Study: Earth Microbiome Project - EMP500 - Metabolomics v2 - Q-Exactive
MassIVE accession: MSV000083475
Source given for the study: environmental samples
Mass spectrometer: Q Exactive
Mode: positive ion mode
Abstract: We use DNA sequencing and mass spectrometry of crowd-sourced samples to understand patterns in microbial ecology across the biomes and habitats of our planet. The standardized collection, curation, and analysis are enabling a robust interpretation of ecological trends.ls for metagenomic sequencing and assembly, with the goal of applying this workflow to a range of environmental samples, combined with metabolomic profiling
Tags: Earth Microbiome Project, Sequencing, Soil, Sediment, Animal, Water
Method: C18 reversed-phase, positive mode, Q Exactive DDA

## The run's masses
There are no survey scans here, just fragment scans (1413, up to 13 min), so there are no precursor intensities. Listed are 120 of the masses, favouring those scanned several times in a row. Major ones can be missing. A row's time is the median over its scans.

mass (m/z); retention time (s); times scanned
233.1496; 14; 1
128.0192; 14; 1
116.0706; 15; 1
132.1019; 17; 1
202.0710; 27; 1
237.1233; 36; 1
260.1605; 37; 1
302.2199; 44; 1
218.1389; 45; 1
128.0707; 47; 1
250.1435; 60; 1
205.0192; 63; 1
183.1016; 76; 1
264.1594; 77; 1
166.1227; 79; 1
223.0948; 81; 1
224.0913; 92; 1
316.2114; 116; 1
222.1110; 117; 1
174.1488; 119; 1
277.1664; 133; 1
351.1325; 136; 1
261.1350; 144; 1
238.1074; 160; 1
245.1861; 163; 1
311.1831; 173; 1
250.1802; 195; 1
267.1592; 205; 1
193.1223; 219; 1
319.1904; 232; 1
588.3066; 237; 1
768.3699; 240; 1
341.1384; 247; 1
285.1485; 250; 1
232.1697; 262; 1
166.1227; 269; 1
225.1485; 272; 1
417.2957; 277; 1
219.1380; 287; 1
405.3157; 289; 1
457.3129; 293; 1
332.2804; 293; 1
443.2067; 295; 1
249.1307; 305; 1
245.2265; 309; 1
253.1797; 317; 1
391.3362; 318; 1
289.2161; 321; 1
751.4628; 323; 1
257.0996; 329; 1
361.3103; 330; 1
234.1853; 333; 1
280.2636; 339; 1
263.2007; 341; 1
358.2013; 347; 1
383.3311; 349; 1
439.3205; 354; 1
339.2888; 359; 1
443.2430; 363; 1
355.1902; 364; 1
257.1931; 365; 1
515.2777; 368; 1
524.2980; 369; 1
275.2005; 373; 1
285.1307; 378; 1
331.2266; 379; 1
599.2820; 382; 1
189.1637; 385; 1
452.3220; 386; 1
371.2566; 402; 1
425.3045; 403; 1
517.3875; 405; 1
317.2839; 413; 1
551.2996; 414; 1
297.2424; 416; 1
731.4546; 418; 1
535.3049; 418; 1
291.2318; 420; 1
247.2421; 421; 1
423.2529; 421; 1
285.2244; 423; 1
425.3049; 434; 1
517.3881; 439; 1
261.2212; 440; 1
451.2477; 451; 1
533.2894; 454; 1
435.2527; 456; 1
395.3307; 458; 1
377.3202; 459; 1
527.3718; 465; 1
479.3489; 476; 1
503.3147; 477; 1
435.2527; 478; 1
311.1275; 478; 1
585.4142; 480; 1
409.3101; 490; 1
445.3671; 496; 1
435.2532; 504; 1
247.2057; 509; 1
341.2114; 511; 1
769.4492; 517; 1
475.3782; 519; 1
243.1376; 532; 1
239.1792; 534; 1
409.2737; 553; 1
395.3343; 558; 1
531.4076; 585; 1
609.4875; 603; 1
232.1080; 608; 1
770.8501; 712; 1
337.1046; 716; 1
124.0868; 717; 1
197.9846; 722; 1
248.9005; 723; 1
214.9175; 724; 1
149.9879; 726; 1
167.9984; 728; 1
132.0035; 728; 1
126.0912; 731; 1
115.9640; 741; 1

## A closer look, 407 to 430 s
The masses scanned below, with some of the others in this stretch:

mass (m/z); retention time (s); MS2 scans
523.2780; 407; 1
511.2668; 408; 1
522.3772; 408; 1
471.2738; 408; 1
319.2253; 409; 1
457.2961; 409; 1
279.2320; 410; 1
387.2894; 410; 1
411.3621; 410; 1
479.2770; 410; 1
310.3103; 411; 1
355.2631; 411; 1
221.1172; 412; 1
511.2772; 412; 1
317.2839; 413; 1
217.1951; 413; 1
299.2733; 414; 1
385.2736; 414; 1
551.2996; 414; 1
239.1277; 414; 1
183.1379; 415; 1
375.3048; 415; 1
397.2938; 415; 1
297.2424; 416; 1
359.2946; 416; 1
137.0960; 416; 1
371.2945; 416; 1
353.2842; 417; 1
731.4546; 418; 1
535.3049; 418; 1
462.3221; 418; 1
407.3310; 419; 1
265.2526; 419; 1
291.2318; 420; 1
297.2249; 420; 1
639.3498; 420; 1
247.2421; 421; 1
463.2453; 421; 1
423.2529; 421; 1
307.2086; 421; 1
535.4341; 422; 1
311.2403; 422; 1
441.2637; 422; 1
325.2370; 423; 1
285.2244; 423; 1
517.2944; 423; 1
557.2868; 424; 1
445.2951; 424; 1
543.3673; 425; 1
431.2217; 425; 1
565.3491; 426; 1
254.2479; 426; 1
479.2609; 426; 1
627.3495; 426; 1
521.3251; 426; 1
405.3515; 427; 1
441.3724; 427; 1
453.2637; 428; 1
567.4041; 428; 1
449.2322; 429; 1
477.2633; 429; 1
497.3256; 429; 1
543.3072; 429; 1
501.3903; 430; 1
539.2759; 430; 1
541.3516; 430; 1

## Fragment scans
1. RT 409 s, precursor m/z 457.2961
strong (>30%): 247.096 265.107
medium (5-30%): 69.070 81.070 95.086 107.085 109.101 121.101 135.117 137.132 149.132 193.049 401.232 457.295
The ion is C28H41O5+. (p = 0.99).
Fragment ions:
  69.070 = C5H9+
  81.070 = C6H9+
  95.086 = C7H11+
  107.085 = C8H11+
  109.101 = C8H13+
  137.132 = C10H17+
  149.132 = C11H17+
  193.049 = C10H9O4+
  247.096 = C14H15O4+
  265.107 = C14H17O5+
  401.232 = C24H33O5+ (C4H8 lost)
  457.295 = C28H41O5+ (precursor)

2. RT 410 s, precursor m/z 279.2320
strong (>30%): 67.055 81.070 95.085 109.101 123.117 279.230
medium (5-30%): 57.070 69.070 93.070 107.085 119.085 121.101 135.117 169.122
The ion is C18H31O2+. (p = 1.00). Class: Fatty Acyls.
Fragment ions:
  57.070 = C4H9+
  67.055 = C5H7+
  69.070 = C5H9+
  81.070 = C6H9+
  93.070 = C7H9+
  95.085 = C7H11+
  107.085 = C8H11+
  109.101 = C8H13+
  119.085 = C9H11+
  123.117 = C9H15+
  169.122 = C10H17O2+
  279.230 = C18H31O2+ (precursor)

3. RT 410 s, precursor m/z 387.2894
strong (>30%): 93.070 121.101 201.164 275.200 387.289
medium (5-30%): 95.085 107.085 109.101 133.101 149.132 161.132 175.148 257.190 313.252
The ion is C25H39O3+. (p = 0.99).
Fragment ions:
  93.070 = C7H9+
  95.085 = C7H11+
  107.085 = C8H11+
  109.101 = C8H13+
  149.132 = C11H17+
  161.132 = C12H17+
  175.148 = C13H19+
  201.164 = C15H21+
  257.190 = C18H25O+
  275.200 = C18H27O2+
  313.252 = C22H33O+ (C3H6O2 lost)
  387.289 = C25H39O3+ (precursor)

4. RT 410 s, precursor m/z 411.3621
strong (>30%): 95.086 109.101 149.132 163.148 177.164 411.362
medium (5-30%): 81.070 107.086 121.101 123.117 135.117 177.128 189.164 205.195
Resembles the [M+H-H2O]+ spectrum of Beta-Boswellic acid (CC1CCC2(C)CCC3(C)C(=CCC4C5(C)CCC(O)C(C)(C(=O)O)C5CCC43C)C2C1C, m/z 439.3571); the precursor differs by -CO. Ion formula C29H47O+. The link is tentative.
Fragment ions:
  81.070 = C6H9+
  95.086 = C7H11+
  107.086 = C8H11+
  109.101 = C8H13+
  123.117 = C9H15+
  149.132 = C11H17+
  163.148 = C12H19+
  177.164 = C13H21+
  189.164 = C14H21+
  205.195 = C15H25+
  411.362 = C29H47O+ (precursor)

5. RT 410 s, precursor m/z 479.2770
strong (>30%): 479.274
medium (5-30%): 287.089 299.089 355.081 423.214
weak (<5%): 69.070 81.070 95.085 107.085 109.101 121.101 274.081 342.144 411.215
The ion is C28H40NaO5+. Another ion of the same compound would help confirm this. (p = 0.97).
Fragment ions:
  69.070 = C5H9+
  81.070 = C6H9+
  95.085 = C7H11+
  107.085 = C8H11+
  109.101 = C8H13+
  274.081 = C13H15NaO5+•
  287.089 = C14H16NaO5+
  299.089 = C15H16NaO5+
  342.144 = C18H23NaO5+•
  411.215 = C23H32NaO5+ (C5H8 lost)
  423.214 = C24H32NaO5+ (C4H8 lost)
  479.274 = C28H40NaO5+ (precursor)

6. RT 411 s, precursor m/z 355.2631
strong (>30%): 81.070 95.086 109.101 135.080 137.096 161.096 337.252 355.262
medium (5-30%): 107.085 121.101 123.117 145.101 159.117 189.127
The ion is C24H35O2+. (p = 0.99).
Fragment ions:
  81.070 = C6H9+
  95.086 = C7H11+
  107.085 = C8H11+
  109.101 = C8H13+
  123.117 = C9H15+
  135.080 = C9H11O+
  137.096 = C9H13O+
  161.096 = C11H13O+
  189.127 = C13H17O+
  337.252 = C24H33O+ (H2O lost)
  355.262 = C24H35O2+ (precursor)

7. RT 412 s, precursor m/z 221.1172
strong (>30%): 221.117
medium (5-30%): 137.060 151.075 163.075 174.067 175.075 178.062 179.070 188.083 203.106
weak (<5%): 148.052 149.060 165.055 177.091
The ion is C13H17O3+. (p = 1.00).
Fragment ions:
  137.060 = C8H9O2+ (C5H8O lost)
  148.052 = C9H8O2+•
  149.060 = C9H9O2+ (C4H8O lost)
  151.075 = C9H11O2+ (C4H6O lost)
  163.075 = C10H11O2+ (C3H6O lost)
  165.055 = C9H9O3+ (C4H8 lost)
  174.067 = C11H10O2+•
  175.075 = C11H11O2+ (C2H6O lost)
  177.091 = C11H13O2+ (C2H4O lost)
  178.062 = C10H10O3+•
  179.070 = C10H11O3+ (C3H6 lost)
  188.083 = C12H12O2+•
  203.106 = C13H15O2+ (H2O lost)
  221.117 = C13H17O3+ (precursor)

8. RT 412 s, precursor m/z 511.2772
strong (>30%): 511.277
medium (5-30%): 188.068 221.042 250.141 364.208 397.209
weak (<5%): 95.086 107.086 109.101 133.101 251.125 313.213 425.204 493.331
Small ions: 109.101 C8H13+, 107.086 C8H11+, 95.086 C7H11+.

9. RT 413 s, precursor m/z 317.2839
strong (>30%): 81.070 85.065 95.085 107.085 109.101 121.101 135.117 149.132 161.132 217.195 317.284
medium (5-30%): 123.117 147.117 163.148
The ion is C22H37O+. (p = 0.99).
Fragment ions:
  81.070 = C6H9+
  85.065 = C5H9O+
  95.085 = C7H11+
  107.085 = C8H11+
  109.101 = C8H13+
  123.117 = C9H15+
  149.132 = C11H17+
  161.132 = C12H17+
  163.148 = C12H19+
  217.195 = C16H25+
  317.284 = C22H37O+ (precursor)

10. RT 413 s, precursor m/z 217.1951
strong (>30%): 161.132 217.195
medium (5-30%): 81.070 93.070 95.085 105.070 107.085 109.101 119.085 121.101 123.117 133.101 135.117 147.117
The ion is C16H25+. (p = 1.00).
Fragment ions:
  81.070 = C6H9+
  93.070 = C7H9+
  95.085 = C7H11+
  105.070 = C8H9+
  107.085 = C8H11+
  109.101 = C8H13+
  119.085 = C9H11+ (C7H14 lost)
  123.117 = C9H15+ (C7H10 lost)
  161.132 = C12H17+ (C4H8 lost)
  217.195 = C16H25+ (precursor)

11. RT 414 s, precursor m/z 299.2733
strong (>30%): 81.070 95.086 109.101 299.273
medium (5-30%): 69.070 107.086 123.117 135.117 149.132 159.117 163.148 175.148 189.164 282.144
The ion is C22H35+. (p = 0.98).
Fragment ions:
  69.070 = C5H9+
  81.070 = C6H9+
  95.086 = C7H11+
  107.086 = C8H11+
  109.101 = C8H13+
  123.117 = C9H15+
  149.132 = C11H17+
  163.148 = C12H19+
  175.148 = C13H19+
  189.164 = C14H21+
  299.273 = C22H35+ (precursor)

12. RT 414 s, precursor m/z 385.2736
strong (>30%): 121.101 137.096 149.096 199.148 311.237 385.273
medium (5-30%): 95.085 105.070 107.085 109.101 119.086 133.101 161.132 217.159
The ion is C25H37O3+. (p = 0.99).
Fragment ions:
  95.085 = C7H11+
  105.070 = C8H9+
  107.085 = C8H11+
  109.101 = C8H13+
  119.086 = C9H11+
  137.096 = C9H13O+
  149.096 = C10H13O+
  161.132 = C12H17+
  199.148 = C15H19+
  217.159 = C15H21O+
  311.237 = C22H31O+ (C3H6O2 lost)
  385.273 = C25H37O3+ (precursor)

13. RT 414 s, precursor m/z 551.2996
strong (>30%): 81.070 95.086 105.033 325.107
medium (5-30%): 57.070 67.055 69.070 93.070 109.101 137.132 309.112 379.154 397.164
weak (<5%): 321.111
Likely formula C33H42O7 ([M+H]+, ion C33H43O7+). (p = 0.94).
Fragment ions:
  57.070 = C4H9+
  67.055 = C5H7+
  69.070 = C5H9+
  81.070 = C6H9+
  93.070 = C7H9+
  95.086 = C7H11+
  105.033 = C7H5O+
  109.101 = C8H13+
  137.132 = C10H17+
  309.112 = C19H17O4+
  321.111 = C20H17O4+
  325.107 = C19H17O5+
  379.154 = C23H23O5+
  397.164 = C23H25O6+

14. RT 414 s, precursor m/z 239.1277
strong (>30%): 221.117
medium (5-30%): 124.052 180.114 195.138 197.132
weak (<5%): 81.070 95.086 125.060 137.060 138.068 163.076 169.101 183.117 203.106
Likely formula C13H18O4 ([M+H]+, ion C13H19O4+). (p = 0.99).
Fragment ions:
  195.138 = C12H19O2+ (CO2 lost)
  203.106 = C13H15O2+ (2 H2O lost)
  221.117 = C13H17O3+ (H2O lost)

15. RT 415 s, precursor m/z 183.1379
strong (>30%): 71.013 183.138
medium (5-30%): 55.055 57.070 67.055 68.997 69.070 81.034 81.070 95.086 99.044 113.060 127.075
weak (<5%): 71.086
Likely formula C11H18O2 ([M+H]+, ion C11H19O2+). (p = 0.96).
Candidates for C11H18O2 [M+H]+, with the chance of each:
  2-hexyl-2,3-dihydropyran-4-one, CCCCCCC1CC(=O)C=CO1 (0.18)
  4-hexyl-3-hydroxycyclopent-2-en-1-one, CCCCCCC1CC(=O)C=C1O (0.04)
  3-methyl-2-pentyl-2,3-dihydropyran-4-one, CCCCCC1OC=CC(=O)C1C (0.04)
  2-methyl-2-pentyl-3H-pyran-4-one, CCCCCC1(C)CC(=O)C=CO1 (0.04)
  something else (0.70)
Fragment ions:
  55.055 = C4H7+
  57.070 = C4H9+
  67.055 = C5H7+
  68.997 = C3HO2+
  69.070 = C5H9+
  71.013 = C3H3O2+
  71.086 = C5H11+
  81.034 = C5H5O+
  81.070 = C6H9+
  95.086 = C7H11+ (C4H8O2 lost)
  99.044 = C5H7O2+ (C6H12 lost)
  113.060 = C6H9O2+ (C5H10 lost)
  127.075 = C7H11O2+ (C4H8 lost)
  183.138 = C11H19O2+ (precursor)

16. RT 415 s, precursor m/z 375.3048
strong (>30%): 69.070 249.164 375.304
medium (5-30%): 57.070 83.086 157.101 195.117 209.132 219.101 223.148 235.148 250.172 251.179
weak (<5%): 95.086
The ion is C28H39+. (p = 1.00).
Fragment ions:
  57.070 = C4H9+
  69.070 = C5H9+
  83.086 = C6H11+
  95.086 = C7H11+
  157.101 = C12H13+
  195.117 = C15H15+
  209.132 = C16H17+
  223.148 = C17H19+
  235.148 = C18H19+
  249.164 = C19H21+
  250.172 = C19H22+•
  251.179 = C19H23+
  375.304 = C28H39+ (precursor)

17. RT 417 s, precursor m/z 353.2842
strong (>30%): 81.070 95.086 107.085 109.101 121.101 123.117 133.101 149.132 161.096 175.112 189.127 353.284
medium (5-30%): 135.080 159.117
The ion is C25H37O+. (p = 0.92).
Fragment ions:
  81.070 = C6H9+
  95.086 = C7H11+
  107.085 = C8H11+
  109.101 = C8H13+
  123.117 = C9H15+
  135.080 = C9H11O+
  149.132 = C11H17+
  161.096 = C11H13O+
  175.112 = C12H15O+
  189.127 = C13H17O+
  353.284 = C25H37O+ (precursor)

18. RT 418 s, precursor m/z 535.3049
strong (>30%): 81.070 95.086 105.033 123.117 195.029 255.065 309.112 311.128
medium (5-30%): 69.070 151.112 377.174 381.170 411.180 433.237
Best ion formula, uncertain: C33H43O6+. (p = 0.80).
Fragment ions:
  69.070 = C5H9+
  81.070 = C6H9+
  95.086 = C7H11+
  105.033 = C7H5O+
  123.117 = C9H15+
  151.112 = C10H15O+
  195.029 = C9H7O5+
  255.065 = C15H11O4+
  309.112 = C19H17O4+
  311.128 = C19H19O4+
  377.174 = C24H25O4+
  381.170 = C23H25O5+
  411.180 = C24H27O6+
  433.237 = C28H33O4+

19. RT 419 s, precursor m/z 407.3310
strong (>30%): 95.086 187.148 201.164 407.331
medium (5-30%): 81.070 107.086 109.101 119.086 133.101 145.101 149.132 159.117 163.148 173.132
The ion is C29H43O+. (p = 0.95).
Fragment ions:
  81.070 = C6H9+
  95.086 = C7H11+
  107.086 = C8H11+
  109.101 = C8H13+
  119.086 = C9H11+
  149.132 = C11H17+
  163.148 = C12H19+
  173.132 = C13H17+
  187.148 = C14H19+
  201.164 = C15H21+
  407.331 = C29H43O+ (precursor)

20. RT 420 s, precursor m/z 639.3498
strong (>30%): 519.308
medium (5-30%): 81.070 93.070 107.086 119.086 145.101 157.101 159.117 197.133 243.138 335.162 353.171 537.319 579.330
Likely formula C35H52O9 ([M+Na]+, ion C35H52NaO9+). (p = 0.99).
Fragment ions:
  81.070 = C6H9+
  93.070 = C7H9+
  107.086 = C8H11+
  119.086 = C9H11+
  157.101 = C12H13+
  197.133 = C15H17+
  243.138 = C16H19O2+
  335.162 = C20H24NaO3+
  353.171 = C20H26NaO4+
  519.308 = C31H44NaO5+
  537.319 = C31H46NaO6+
  579.330 = C33H48NaO7+ (C2H4O2 lost)

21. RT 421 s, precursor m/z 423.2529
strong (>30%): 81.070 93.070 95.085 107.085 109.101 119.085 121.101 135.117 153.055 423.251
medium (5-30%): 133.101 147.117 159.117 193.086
Best ion formula, uncertain: C27H35O4+. (p = 0.70).
Fragment ions:
  81.070 = C6H9+
  93.070 = C7H9+
  95.085 = C7H11+
  107.085 = C8H11+
  109.101 = C8H13+
  119.085 = C9H11+
  153.055 = C8H9O3+
  193.086 = C11H13O3+
  423.251 = C27H35O4+ (precursor)

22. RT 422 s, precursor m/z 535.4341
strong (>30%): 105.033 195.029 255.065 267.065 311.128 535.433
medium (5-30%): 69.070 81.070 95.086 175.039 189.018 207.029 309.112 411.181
Small ions: 95.086 C7H11+, 81.070 C6H9+, 69.070 C5H9+.

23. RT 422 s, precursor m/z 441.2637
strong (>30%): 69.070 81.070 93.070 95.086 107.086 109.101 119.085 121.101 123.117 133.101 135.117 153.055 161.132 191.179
The ion is C27H37O5+. (p = 0.99).
Fragment ions:
  69.070 = C5H9+
  81.070 = C6H9+
  93.070 = C7H9+
  95.086 = C7H11+
  107.086 = C8H11+
  109.101 = C8H13+
  119.085 = C9H11+
  123.117 = C9H15+
  153.055 = C8H9O3+
  161.132 = C12H17+
  191.179 = C14H23+

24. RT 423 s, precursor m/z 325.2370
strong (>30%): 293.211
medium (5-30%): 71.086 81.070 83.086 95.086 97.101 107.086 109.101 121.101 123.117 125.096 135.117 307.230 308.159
The ion is C19H33O4+. (p = 1.00).
Fragment ions:
  71.086 = C5H11+
  81.070 = C6H9+
  83.086 = C6H11+
  95.086 = C7H11+
  97.101 = C7H13+
  107.086 = C8H11+
  109.101 = C8H13+
  123.117 = C9H15+
  125.096 = C8H13O+
  293.211 = C18H29O3+ (CH4O lost)

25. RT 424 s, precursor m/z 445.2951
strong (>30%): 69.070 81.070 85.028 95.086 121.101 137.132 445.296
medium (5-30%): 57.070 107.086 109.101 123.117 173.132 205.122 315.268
Best ion formula, uncertain: C27H41O5+. (p = 0.69).
Fragment ions:
  57.070 = C4H9+
  69.070 = C5H9+
  81.070 = C6H9+
  85.028 = C4H5O2+
  95.086 = C7H11+
  107.086 = C8H11+
  109.101 = C8H13+
  123.117 = C9H15+
  137.132 = C10H17+
  173.132 = C13H17+
  205.122 = C13H17O2+
  315.268 = C22H35O+
  445.296 = C27H41O5+ (precursor)

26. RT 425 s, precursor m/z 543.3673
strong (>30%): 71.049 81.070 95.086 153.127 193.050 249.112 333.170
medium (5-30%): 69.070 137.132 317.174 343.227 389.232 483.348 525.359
The ion is C33H51O6+. (p = 0.95).
Fragment ions:
  69.070 = C5H9+
  71.049 = C4H7O+
  81.070 = C6H9+
  95.086 = C7H11+
  137.132 = C10H17+
  153.127 = C10H17O+
  193.050 = C10H9O4+
  249.112 = C14H17O4+
  317.174 = C19H25O4+
  333.170 = C19H25O5+
  343.227 = C22H31O3+
  389.232 = C23H33O5+
  483.348 = C31H47O4+ (C2H4O2 lost)
  525.359 = C33H49O5+ (H2O lost)

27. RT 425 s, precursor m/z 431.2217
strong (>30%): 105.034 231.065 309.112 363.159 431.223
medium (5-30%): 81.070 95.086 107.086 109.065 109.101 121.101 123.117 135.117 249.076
The ion is C28H31O4+. (p = 0.95). Class: Benzene and substituted derivatives.
Fragment ions:
  81.070 = C6H9+
  95.086 = C7H11+
  105.034 = C7H5O+
  107.086 = C8H11+
  109.065 = C7H9O+
  109.101 = C8H13+
  123.117 = C9H15+
  231.065 = C13H11O4+
  309.112 = C19H17O4+
  363.159 = C23H23O4+ (C5H8 lost)
  431.223 = C28H31O4+ (precursor)

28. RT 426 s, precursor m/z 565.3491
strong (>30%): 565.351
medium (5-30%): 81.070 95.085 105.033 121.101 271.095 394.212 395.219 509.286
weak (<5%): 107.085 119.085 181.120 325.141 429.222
Likely formula C33H50O6 ([M+Na]+, ion C33H50NaO6+). Another ion of the same compound would help confirm this. (p = 0.76).
Fragment ions:
  81.070 = C6H9+
  95.085 = C7H11+
  105.033 = C7H5O+
  107.085 = C8H11+
  119.085 = C9H11+
  181.120 = C9H18NaO2+
  271.095 = C14H16NaO4+
  325.141 = C18H22NaO4+
  394.212 = C23H31NaO4+•
  395.219 = C23H32NaO4+
  509.286 = C29H42NaO6+ (C4H8 lost)
  565.351 = C33H50NaO6+ (precursor)

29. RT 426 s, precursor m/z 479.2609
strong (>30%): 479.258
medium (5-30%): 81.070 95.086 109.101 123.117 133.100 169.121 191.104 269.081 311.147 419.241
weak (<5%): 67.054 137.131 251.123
Mass differences fit C2H4O2 to 419.241. Small ions: 123.117 C9H15+, 109.101 C8H13+, 95.086 C7H11+, 81.070 C6H9+, 67.054 C5H7+.

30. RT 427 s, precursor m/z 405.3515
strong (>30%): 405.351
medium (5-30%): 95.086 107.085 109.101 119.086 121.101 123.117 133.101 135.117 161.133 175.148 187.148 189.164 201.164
The ion is C30H45+. (p = 0.98).
Fragment ions:
  95.086 = C7H11+
  107.085 = C8H11+
  109.101 = C8H13+
  119.086 = C9H11+
  123.117 = C9H15+
  161.133 = C12H17+
  175.148 = C13H19+
  187.148 = C14H19+
  189.164 = C14H21+
  201.164 = C15H21+
  405.351 = C30H45+ (precursor)

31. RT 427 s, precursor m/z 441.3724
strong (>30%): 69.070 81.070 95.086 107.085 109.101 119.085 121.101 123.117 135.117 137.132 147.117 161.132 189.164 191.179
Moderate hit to 22-Hydoxy-2-hopen-1-one, CC(C)(O)C1CCC2(C)C1CCC1(C)C2CCC2C3(C)C(=O)C=CC(C)(C)C3CCC21C; C30H48O2 as [M+H]+. The formula is firmer than the structure.
Fragment ions:
  69.070 = C5H9+
  81.070 = C6H9+
  95.086 = C7H11+
  107.085 = C8H11+
  109.101 = C8H13+
  119.085 = C9H11+
  123.117 = C9H15+
  137.132 = C10H17+
  161.132 = C12H17+
  189.164 = C14H21+
  191.179 = C14H23+

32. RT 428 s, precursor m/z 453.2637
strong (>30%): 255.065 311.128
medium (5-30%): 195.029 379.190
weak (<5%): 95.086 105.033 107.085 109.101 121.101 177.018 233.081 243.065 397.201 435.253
The ion is C28H37O5+. (p = 0.91). Class: Benzene and substituted derivatives.
Fragment ions:
  177.018 = C9H5O4+
  195.029 = C9H7O5+
  255.065 = C15H11O4+
  311.128 = C19H19O4+
  379.190 = C24H27O4+ (C4H10O lost)
  397.201 = C24H29O5+ (C4H8 lost)

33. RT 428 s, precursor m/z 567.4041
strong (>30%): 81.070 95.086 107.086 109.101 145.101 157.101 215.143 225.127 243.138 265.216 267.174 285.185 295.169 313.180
The ion is C36H55O5+. (p = 0.98).
Fragment ions:
  81.070 = C6H9+
  95.086 = C7H11+
  107.086 = C8H11+
  109.101 = C8H13+
  157.101 = C12H13+
  215.143 = C15H19O+
  225.127 = C16H17O+
  243.138 = C16H19O2+
  265.216 = C17H29O2+
  267.174 = C19H23O+
  285.185 = C19H25O2+
  295.169 = C20H23O2+
  313.180 = C20H25O3+

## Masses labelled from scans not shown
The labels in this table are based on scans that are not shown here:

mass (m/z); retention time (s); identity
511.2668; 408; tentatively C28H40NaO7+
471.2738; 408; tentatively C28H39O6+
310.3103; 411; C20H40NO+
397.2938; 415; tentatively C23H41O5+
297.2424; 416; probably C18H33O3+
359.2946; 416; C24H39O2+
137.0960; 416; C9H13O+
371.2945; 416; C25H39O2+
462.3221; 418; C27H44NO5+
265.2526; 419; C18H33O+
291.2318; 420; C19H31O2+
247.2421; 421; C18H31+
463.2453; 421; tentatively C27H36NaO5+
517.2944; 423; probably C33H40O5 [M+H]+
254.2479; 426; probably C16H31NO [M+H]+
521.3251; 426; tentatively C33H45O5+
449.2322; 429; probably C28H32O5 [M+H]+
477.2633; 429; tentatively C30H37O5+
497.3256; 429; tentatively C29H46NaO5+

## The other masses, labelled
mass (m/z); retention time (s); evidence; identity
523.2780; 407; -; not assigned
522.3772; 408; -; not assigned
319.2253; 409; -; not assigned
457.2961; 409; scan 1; C28H41O5+
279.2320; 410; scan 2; C18H31O2+
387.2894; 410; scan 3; C25H39O3+
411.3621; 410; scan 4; C29H47O+
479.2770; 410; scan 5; probably C28H40NaO5+
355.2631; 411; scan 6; C24H35O2+
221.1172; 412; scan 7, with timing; probably [M+H-H2O]+ of the molecule that gives 239.1277 (C13H18O4)
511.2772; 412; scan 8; not assigned
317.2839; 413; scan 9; C22H37O+
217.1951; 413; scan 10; C16H25+
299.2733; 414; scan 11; C22H35+
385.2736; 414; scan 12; C25H37O3+
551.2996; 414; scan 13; probably C33H42O7 [M+H]+
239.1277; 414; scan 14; probably C13H18O4 [M+H]+
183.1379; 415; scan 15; probably C11H18O2 [M+H]+
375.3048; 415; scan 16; C28H39+
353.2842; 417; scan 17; C25H37O+
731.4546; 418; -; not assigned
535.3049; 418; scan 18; tentatively C33H43O6+
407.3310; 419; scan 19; C29H43O+
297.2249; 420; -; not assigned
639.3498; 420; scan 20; probably C35H52O9 [M+Na]+
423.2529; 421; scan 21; tentatively C27H35O4+
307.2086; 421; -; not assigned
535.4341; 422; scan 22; not assigned
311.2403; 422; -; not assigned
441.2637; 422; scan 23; C27H37O5+
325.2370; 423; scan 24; C19H33O4+
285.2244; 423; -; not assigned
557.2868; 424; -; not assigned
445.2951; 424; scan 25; tentatively C27H41O5+
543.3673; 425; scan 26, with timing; probably [M+H]+ of the molecule that gives 565.3491 (C33H50O6)
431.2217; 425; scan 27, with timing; probably [M+H-H2O]+ of the molecule that gives 449.2322 (C28H32O5)
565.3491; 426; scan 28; probably C33H50O6 [M+Na]+
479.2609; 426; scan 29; not assigned
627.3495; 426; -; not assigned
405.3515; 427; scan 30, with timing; probably [M+H-2H2O]+ of the molecule that gives 441.3724 (tentatively 22-Hydoxy-2-hopen-1-one or an isomer)
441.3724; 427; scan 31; tentatively 22-Hydoxy-2-hopen-1-one or an isomer, C30H48O2 [M+H]+
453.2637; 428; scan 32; C28H37O5+
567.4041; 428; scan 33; C36H55O5+
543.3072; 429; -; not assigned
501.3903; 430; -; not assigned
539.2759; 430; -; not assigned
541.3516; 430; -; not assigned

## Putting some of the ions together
- At 414 s, 2 masses probably come from one molecule, C13H18O4: 239.1277 [M+H]+ and 221.1172 [M+H-H2O]+.
- At 426 s, 2 masses probably come from one molecule, C33H50O6: 565.3491 [M+Na]+ and 543.3673 [M+H]+.
- At 427 s, 2 masses probably come from one molecule, tentatively 22-Hydoxy-2-hopen-1-one or an isomer (C30H48O2): 441.3724 [M+H]+ and 405.3515 [M+H-2H2O]+.
- At 429 s, 2 masses probably come from one molecule, C28H32O5: 449.2322 [M+H]+ and 431.2217 [M+H-H2O]+.